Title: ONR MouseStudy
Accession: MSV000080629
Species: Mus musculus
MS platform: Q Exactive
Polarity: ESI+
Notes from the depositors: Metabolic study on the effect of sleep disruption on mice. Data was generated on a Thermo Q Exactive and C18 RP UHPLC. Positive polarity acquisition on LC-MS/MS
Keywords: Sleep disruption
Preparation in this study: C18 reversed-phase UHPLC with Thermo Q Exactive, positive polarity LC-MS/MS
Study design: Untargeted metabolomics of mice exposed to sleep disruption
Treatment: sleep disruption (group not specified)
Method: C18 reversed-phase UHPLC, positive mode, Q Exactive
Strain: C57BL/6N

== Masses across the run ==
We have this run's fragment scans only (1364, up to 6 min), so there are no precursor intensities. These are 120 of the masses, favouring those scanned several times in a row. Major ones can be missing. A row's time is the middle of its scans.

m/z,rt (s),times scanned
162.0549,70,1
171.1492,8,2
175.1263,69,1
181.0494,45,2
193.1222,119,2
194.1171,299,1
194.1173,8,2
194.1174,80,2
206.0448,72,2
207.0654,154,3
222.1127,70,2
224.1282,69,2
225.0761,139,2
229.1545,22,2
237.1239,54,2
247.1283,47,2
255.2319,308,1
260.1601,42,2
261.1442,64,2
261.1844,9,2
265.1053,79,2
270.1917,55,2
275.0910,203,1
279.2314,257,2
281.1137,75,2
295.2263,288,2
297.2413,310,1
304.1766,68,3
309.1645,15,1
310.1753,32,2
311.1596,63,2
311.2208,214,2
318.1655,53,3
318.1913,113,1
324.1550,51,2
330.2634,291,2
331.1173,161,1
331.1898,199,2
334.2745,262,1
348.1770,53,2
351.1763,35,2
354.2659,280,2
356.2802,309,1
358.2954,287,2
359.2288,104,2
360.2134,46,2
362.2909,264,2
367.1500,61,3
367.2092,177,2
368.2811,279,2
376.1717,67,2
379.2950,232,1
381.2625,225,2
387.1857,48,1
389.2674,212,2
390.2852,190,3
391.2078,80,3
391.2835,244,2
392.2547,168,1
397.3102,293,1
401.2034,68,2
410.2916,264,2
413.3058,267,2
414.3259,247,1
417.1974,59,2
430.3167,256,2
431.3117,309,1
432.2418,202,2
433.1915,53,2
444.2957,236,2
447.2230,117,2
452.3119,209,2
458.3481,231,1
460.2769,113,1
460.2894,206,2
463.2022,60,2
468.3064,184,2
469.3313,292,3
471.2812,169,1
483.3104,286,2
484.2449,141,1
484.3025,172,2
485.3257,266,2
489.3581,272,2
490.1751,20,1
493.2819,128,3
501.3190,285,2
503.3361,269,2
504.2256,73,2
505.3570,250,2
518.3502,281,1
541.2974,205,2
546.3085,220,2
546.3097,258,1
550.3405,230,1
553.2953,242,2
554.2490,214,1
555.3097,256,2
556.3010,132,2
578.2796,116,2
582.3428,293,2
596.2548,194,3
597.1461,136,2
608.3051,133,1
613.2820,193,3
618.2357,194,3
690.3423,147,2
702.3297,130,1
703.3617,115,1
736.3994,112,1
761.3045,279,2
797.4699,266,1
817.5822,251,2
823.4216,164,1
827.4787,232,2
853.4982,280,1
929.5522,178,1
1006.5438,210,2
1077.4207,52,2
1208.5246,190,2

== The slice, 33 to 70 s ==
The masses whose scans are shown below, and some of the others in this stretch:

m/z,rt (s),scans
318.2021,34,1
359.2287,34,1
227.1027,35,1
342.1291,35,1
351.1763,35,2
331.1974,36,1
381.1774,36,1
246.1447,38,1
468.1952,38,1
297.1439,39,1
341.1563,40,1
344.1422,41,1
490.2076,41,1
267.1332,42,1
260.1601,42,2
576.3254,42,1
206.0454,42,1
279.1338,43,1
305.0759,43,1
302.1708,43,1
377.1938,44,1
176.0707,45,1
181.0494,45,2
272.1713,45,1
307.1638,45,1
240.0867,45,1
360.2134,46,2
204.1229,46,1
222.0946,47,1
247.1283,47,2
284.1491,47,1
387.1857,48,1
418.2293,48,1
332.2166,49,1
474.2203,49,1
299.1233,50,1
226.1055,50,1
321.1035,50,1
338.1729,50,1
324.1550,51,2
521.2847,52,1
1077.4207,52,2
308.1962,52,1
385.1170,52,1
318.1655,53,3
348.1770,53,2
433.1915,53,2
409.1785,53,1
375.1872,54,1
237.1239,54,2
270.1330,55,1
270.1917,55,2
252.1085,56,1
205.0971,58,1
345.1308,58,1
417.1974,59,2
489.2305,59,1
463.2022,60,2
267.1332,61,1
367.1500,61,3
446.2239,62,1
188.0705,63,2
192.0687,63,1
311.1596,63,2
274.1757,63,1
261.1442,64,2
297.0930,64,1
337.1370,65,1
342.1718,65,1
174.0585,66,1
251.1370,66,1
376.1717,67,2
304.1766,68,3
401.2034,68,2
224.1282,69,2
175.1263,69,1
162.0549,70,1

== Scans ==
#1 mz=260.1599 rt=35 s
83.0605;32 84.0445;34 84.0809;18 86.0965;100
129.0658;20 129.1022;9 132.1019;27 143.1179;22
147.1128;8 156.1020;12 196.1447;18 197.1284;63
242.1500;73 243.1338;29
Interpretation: Assigned product ions: 242.1500 C11H20N3O3+, 197.1284 C10H17N2O2+, 86.0965 C5H12N+. C11H22N3O4+; most likely C11H21N3O4 as [M+H]+. No structure assigned. Class: Carboxylic acids and derivatives.
Structure candidates for C11H21N3O4 [M+H]+, most likely first: Gln-Ile, CCC(C)C(NC(=O)C(N)CCC(N)=O)C(=O)O 0.10; Gln-Leu, CC(C)CC(NC(=O)C(N)CCC(N)=O)C(=O)O 0.06; not listed 0.84

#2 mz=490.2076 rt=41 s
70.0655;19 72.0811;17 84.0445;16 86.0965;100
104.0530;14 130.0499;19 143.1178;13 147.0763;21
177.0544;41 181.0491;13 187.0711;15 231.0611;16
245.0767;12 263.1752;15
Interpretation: Fragments with one fitting formula: 147.0763 C5H11N2O3+, 130.0499 C5H8NO3+, 86.0965 C5H12N+, 72.0811 C4H10N+, 70.0655 C4H8N+. No confident formula. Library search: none.

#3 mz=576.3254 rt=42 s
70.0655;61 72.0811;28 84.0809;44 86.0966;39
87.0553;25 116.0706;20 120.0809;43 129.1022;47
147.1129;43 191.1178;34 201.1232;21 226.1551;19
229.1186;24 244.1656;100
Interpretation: Fragments with one fitting formula: 147.1129 C6H15N2O2+, 120.0809 C8H10N+, 86.0966 C5H12N+, 84.0809 C5H10N+, 70.0655 C4H8N+. No confident formula. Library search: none.

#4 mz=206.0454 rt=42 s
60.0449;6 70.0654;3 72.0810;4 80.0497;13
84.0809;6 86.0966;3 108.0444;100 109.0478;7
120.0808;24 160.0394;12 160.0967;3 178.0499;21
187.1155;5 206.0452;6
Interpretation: Assigned ions: 178.0499 C9H8NO3+, 160.0394 C9H6NO2+, 108.0444 C6H6NO+. The ion is C10H8NO4+.

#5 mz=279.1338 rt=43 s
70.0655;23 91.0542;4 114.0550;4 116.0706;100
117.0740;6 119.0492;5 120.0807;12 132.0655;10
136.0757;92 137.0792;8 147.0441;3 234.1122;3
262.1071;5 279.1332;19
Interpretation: Diagnostic: 136.0757 tyrosine immonium, 120.0807 phenylalanine immonium, 70.0655 pyrrolinium (proline/pyrrolidine immonium). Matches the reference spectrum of tyrosyl-proline. Formula C14H18N2O4, ion [M+H]+, structure NC(Cc1ccc(O)cc1)C(=O)N1CCCC1C(=O)O. No standard was run, so an isomer is possible. Compound class: Organic acids and derivatives / Carboxylic acids and derivatives.

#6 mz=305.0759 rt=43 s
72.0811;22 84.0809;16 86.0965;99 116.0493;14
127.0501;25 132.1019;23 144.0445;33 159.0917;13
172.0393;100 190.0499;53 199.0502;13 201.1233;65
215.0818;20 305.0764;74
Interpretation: Fragments: 190.0499 C10H8NO3+, 172.0393 C10H6NO2+. C14H13N2O6+; most likely C14H12N2O6 as [M+H]+. No structure assigned. Class: Carboxylic acids and derivatives.

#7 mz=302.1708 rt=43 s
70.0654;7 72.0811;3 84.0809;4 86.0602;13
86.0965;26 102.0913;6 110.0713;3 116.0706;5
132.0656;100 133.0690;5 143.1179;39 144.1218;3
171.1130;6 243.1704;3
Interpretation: Fragments: 143.1179 C7H15N2O+, 132.0656 C5H10NO3+, 86.0965 C5H12N+, 86.0602 C4H8NO+. C13H24N3O5+; most likely C13H23N3O5 as [M+H]+. No structure assigned. Class: Carboxylic acids and derivatives.
Structure candidates for C13H23N3O5 [M+H]+, most likely first: CC(C)CC(NC(=O)CN)C(=O)N1CC(O)CC1C(=O)O 0.27; CCC(C)C(NC(=O)CN)C(=O)N1CC(O)CC1C(=O)O (in silico) 0.06; not listed 0.67

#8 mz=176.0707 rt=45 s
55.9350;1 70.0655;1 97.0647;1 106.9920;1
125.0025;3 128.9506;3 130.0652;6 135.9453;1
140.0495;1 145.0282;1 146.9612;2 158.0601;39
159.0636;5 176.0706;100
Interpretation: Assigned ions: 158.0601 C10H8NO+, 130.0652 C9H8N+. C10H10NO2+; most likely C10H9NO2 as [M+H]+. No structure assigned.

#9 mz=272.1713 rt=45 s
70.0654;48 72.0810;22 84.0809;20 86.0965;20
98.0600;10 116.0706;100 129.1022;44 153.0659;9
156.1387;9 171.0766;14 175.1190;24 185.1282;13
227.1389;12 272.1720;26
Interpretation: C11H22N5O3+; most likely C11H21N5O3 as [M+H]+. No structure assigned. Class: Carboxylic acids and derivatives.

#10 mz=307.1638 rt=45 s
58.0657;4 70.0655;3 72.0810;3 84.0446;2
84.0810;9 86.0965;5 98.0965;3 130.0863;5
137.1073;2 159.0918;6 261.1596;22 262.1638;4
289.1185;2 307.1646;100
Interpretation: Assigned ions: 261.1596 C15H21N2O2+, 84.0810 C5H10N+. The ion is C16H23N2O4+.

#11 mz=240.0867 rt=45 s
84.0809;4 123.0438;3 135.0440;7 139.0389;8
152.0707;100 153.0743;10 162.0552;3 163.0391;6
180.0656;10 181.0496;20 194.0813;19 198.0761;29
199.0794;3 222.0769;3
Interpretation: Losses: C2H2O (ketene) to 198.0761, CH2O2 (formic acid (or H2O + CO)) to 194.0813. Putatively N-Acetyl-3-hydroxy-L-tyrosine (C11H13NO5, [M+H]+): CC(=O)NC(Cc1ccc(O)c(O)c1)C(=O)O A positional isomer or stereoisomer could give the same spectrum. Belongs to Organic acids and derivatives > Carboxylic acids and derivatives.

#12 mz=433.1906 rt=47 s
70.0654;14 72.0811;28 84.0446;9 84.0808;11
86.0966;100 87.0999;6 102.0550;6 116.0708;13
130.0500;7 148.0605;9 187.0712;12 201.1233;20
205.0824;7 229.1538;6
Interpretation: Assigned product ions: 201.1233 C9H17N2O3+, 86.0966 C5H12N+, 72.0811 C4H10N+. C17H29N4O9+; most likely C17H28N4O9 as [M+H]+. No structure assigned. Class: Polypeptides.

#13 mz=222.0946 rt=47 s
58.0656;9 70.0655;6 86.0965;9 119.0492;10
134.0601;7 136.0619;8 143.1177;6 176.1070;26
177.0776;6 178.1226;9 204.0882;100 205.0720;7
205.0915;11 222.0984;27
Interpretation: Fragments with one fitting formula: 70.0655 C4H8N+, 58.0656 C3H8N+. No confident formula. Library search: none.

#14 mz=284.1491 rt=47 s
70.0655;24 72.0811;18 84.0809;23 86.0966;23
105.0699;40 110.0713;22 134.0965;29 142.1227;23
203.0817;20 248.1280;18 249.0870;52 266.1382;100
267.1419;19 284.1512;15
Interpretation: C14H22NO5+; most likely C14H21NO5 as [M+H]+. No structure assigned.

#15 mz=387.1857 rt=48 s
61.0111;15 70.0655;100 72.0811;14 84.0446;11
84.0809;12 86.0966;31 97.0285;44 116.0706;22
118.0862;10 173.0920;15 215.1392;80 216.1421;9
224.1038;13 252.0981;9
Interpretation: Assigned ions: 215.1392 C10H19N2O3+, 70.0655 C4H8N+. C16H27N4O7+; most likely C16H26N4O7 as [M+H]+. No structure assigned. Class: Polypeptides.
Structure candidates for C16H26N4O7 [M+H]+, most likely first: CC(C)C(NC(=O)C1CCCN1C(=O)CNC(=O)C(N)CC(=O)O)C(=O)O (in silico) 0.19; not listed 0.81

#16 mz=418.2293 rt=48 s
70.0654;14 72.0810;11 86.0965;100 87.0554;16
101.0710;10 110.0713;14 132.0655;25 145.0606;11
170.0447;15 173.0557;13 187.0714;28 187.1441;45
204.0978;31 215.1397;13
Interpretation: Fragments: 204.0978 C7H14N3O4+, 187.1441 C9H19N2O2+, 86.0965 C5H12N+. C17H32N5O7+; most likely C17H31N5O7 as [M+H]+. No structure assigned. Class: Polypeptides.
Structure candidates for C17H31N5O7 [M+H]+, most likely first: CC(C)CC(NC(=O)C(N)C(C)O)C(=O)NC(CC(N)=O)C(=O)NC(C)C(=O)O (in silico) 0.10; CCC(C)C(NC(=O)C(N)C(C)O)C(=O)NC(CC(N)=O)C(=O)NC(C)C(=O)O (in silico) 0.04; not listed 0.86

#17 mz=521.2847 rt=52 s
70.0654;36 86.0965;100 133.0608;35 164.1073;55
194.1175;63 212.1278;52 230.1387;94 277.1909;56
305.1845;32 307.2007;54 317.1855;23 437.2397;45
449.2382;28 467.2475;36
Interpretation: Assigned ions: 307.2007 C17H27N2O3+, 277.1909 C16H25N2O2+, 230.1387 C11H20NO4+, 194.1175 C11H16NO2+, 164.1073 C10H14NO+, 86.0965 C5H12N+. C22H41N4O10+; most likely C22H40N4O10 as [M+H]+. No structure assigned. Class: Carboxylic acids and derivatives.

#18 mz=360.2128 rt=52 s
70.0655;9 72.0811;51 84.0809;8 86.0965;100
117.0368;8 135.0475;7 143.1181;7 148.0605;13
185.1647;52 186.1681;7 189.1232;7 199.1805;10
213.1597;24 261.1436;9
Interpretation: Fragments: 213.1597 C11H21N2O2+, 185.1647 C10H21N2O+, 86.0965 C5H12N+, 72.0811 C4H10N+. [M+H]+ of C16H29N3O6; a weak lead is Leu-Val-Glu, CC(C)CC(N)C(=O)NC(C(=O)NC(CCC(=O)O)C(=O)O)C(C)C or something close to it. Class: Polypeptides.
Structure candidates for C16H29N3O6 [M+H]+, most likely first: Leu-Val-Glu, CC(C)CC(N)C(=O)NC(C(=O)NC(CCC(=O)O)C(=O)O)C(C)C 0.08; Val-Leu-Glu, CC(C)CC(NC(=O)C(N)C(C)C)C(=O)NC(CCC(=O)O)C(=O)O 0.06; not listed 0.86

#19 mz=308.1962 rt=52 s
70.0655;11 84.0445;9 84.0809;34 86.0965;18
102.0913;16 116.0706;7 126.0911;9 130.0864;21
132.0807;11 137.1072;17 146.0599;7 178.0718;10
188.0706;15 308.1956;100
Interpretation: Ion formula probably C16H26N3O3+. A better scan would help confirm this.

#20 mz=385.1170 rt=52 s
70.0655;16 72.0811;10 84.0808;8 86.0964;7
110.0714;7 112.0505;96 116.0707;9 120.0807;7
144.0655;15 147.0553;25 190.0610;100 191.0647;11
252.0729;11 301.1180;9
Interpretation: Fragments with one fitting formula: 144.0655 C6H10NO3+, 116.0707 C5H10NO2+, 112.0505 C4H6N3O+, 72.0811 C4H10N+, 70.0655 C4H8N+. Candidate ion formulas, none certain: C15H21N4O6S+, score 0.30. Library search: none.

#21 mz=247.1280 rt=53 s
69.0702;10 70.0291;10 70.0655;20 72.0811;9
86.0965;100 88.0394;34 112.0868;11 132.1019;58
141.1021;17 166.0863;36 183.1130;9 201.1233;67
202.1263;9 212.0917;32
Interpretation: Neutral losses: H2O + NH3 to 212.0917, CH2O2 to 201.1233. Fragments: 201.1233 C9H17N2O3+, 132.1019 C6H14NO2+, 86.0965 C5H12N+. C10H19N2O5+; most likely C10H18N2O5 as [M+H]+. No structure assigned. Class: Carboxylic acids and derivatives.

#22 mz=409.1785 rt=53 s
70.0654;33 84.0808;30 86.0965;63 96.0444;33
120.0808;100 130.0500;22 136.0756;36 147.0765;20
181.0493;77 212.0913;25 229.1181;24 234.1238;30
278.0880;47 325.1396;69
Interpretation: Fragments with one fitting formula: 130.0500 C5H8NO3+, 120.0808 C8H10N+, 86.0965 C5H12N+, 84.0808 C5H10N+, 70.0654 C4H8N+. No confident formula. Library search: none.

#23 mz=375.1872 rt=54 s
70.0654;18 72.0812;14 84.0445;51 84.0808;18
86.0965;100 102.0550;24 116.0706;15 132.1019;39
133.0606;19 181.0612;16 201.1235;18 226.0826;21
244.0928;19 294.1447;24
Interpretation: Assigned product ions: 132.1019 C6H14NO2+, 86.0965 C5H12N+, 84.0445 C4H6NO+. [M+H]+ of C15H26N4O7; a weak lead is Glu-Asn-Ile, CCC(C)C(NC(=O)C(CC(N)=O)NC(=O)C(N)CCC(=O)O)C(=O)O or something close to it.

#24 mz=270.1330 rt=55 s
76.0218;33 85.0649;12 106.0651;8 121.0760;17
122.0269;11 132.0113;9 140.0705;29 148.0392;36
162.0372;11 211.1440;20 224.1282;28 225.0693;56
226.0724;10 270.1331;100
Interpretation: Neutral losses: CH2O2 to 224.1282. Ion formula probably C13H20NO5+. A better scan would help confirm this.

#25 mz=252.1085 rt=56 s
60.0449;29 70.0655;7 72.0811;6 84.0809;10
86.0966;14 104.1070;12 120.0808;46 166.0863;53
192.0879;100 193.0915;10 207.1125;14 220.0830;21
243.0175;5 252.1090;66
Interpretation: Neutral losses: CH4O to 220.0830, C2H4O2 to 192.0879. Fragments with one fitting formula: 104.1070 C5H14NO+, 86.0966 C5H12N+, 84.0809 C5H10N+, 70.0655 C4H8N+, 60.0449 C2H6NO+. No confident formula. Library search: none.

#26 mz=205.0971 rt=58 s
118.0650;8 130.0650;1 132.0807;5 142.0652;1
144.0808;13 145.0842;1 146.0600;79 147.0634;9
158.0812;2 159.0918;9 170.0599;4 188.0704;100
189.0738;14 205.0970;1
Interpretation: Fragments: 188.0704 C11H10NO2+, 159.0918 C10H11N2+, 146.0600 C9H8NO+, 144.0808 C10H10N+. [M+H]+, C11H12N2O2, NC(Cc1c[nH]c2ccccc12)C(=O)O, Tryptophan [level 2] The spectrum does not separate it from O=C(O)CNCc1c[nH]c2ccccc12. Belongs to Organoheterocyclic compounds > Indoles and derivatives.

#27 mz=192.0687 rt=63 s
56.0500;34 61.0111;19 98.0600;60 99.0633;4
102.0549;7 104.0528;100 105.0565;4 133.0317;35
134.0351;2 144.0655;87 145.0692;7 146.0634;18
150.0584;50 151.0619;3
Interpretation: The precursor loses C2H2O (ketene) to 150.0584, CH4S (methanethiol) to 144.0655. Neutral formula C7H13NO3S ([M+H]+); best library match N-acetyl-dl-methionine, SMILES CSCCC(NC(C)=O)C(=O)O. Ambiguous: CCCC(=O)NC(CS)C(=O)O fits too. (Carboxylic acids and derivatives)

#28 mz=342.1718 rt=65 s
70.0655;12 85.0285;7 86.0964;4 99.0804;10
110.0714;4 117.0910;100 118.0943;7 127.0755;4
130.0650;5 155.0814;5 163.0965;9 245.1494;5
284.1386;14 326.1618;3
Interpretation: Fragments with one fitting formula: 130.0650 C9H8N+, 85.0285 C4H5O2+, 70.0655 C4H8N+. Candidate ion formulas, none certain: C20H24NO4+, score 0.09. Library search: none.

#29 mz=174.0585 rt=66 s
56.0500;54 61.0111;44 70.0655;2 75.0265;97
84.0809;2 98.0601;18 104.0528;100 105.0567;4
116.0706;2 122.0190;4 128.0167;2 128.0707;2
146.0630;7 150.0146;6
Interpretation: Comes out with scan 27, and together they fit one molecule, C7H13NO3S, as [M+H]+ there and [M+H-H2O]+ here. The ion is then C7H12NO2S+.

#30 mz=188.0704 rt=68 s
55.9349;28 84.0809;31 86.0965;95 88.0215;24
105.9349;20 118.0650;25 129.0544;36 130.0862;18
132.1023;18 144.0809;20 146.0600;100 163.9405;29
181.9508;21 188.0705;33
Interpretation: Appears at about the same time as scan 26, and together they fit one molecule, C11H12N2O2, as [M+H]+ there and [M+H-NH3]+ here. That would make the ion C11H10NO2+.

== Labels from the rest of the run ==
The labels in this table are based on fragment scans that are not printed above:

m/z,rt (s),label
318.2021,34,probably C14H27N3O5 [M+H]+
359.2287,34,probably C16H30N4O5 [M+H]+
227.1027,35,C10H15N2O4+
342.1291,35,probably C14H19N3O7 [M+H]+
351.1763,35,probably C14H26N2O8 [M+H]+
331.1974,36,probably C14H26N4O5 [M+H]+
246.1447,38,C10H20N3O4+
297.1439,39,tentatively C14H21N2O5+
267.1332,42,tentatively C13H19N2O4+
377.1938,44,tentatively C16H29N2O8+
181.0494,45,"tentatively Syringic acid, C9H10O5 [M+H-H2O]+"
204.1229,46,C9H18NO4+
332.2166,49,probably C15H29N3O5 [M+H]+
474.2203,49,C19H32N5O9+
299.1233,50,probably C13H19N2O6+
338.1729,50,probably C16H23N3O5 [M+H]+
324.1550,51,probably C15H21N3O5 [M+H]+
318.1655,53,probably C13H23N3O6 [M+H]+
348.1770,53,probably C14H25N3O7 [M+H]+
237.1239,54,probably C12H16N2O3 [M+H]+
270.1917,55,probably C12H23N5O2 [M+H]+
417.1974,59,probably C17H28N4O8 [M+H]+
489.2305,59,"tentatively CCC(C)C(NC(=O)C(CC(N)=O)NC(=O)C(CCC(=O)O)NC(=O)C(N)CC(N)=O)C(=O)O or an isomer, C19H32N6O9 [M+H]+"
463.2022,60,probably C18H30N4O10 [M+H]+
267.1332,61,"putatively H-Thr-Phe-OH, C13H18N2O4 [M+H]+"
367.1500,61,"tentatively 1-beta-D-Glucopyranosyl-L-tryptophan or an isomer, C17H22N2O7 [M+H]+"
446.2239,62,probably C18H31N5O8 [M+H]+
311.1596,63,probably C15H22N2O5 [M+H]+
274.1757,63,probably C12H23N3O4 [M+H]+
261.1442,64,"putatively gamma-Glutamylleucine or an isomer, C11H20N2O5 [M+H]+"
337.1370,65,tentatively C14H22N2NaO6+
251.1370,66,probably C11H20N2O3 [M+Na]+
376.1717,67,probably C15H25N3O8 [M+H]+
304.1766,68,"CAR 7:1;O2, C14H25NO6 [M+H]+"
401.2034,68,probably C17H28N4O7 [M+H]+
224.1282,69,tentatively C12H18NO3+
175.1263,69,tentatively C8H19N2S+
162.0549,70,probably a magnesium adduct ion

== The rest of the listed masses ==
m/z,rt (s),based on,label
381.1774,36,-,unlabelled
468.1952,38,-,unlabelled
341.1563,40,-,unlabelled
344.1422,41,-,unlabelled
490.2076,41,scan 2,unlabelled
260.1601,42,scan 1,probably C11H21N3O4 [M+H]+
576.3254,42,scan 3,unlabelled
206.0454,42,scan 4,C10H8NO4+
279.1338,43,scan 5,"putatively tyrosyl-proline, C14H18N2O4 [M+H]+"
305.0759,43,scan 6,probably C14H12N2O6 [M+H]+
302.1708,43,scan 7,probably C13H23N3O5 [M+H]+
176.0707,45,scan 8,probably C10H9NO2 [M+H]+
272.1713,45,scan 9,probably C11H21N5O3 [M+H]+
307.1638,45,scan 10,C16H23N2O4+
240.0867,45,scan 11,"putatively N-Acetyl-3-hydroxy-L-tyrosine, C11H13NO5 [M+H]+"
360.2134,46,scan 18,"tentatively Leu-Val-Glu or an isomer, C16H29N3O6 [M+H]+"
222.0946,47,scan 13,unlabelled
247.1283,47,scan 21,probably C10H18N2O5 [M+H]+
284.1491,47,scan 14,probably C14H21NO5 [M+H]+
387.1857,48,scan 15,probably C16H26N4O7 [M+H]+
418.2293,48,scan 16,probably C17H31N5O7 [M+H]+
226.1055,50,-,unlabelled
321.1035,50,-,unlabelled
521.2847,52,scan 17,probably C22H40N4O10 [M+H]+
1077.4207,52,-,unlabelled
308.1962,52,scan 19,tentatively C16H26N3O3+
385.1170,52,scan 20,unlabelled
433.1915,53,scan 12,probably C17H28N4O9 [M+H]+
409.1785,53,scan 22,unlabelled
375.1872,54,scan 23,"tentatively Glu-Asn-Ile or an isomer, C15H26N4O7 [M+H]+"
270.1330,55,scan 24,tentatively C13H20NO5+
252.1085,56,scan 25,unlabelled
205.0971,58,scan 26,"putatively Tryptophan or an isomer, C11H12N2O2 [M+H]+"
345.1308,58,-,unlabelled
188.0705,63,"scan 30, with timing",probably [M+H-NH3]+ of the molecule that gives 205.0971 (putatively Tryptophan or an isomer)
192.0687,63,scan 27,"putatively N-acetyl-dl-methionine or an isomer, C7H13NO3S [M+H]+"
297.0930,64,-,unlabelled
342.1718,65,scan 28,unlabelled
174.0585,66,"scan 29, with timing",probably [M+H-H2O]+ of the molecule that gives 192.0687 (putatively N-acetyl-dl-methionine or an isomer)

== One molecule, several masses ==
- At 58 s, 2 masses probably come from one molecule, putatively Tryptophan or an isomer (C11H12N2O2): 205.0971 [M+H]+ and 188.0705 [M+H-NH3]+.
- At 63 s, 2 masses probably come from one molecule, putatively N-acetyl-dl-methionine or an isomer (C7H13NO3S): 192.0687 [M+H]+ and 174.0585 [M+H-H2O]+.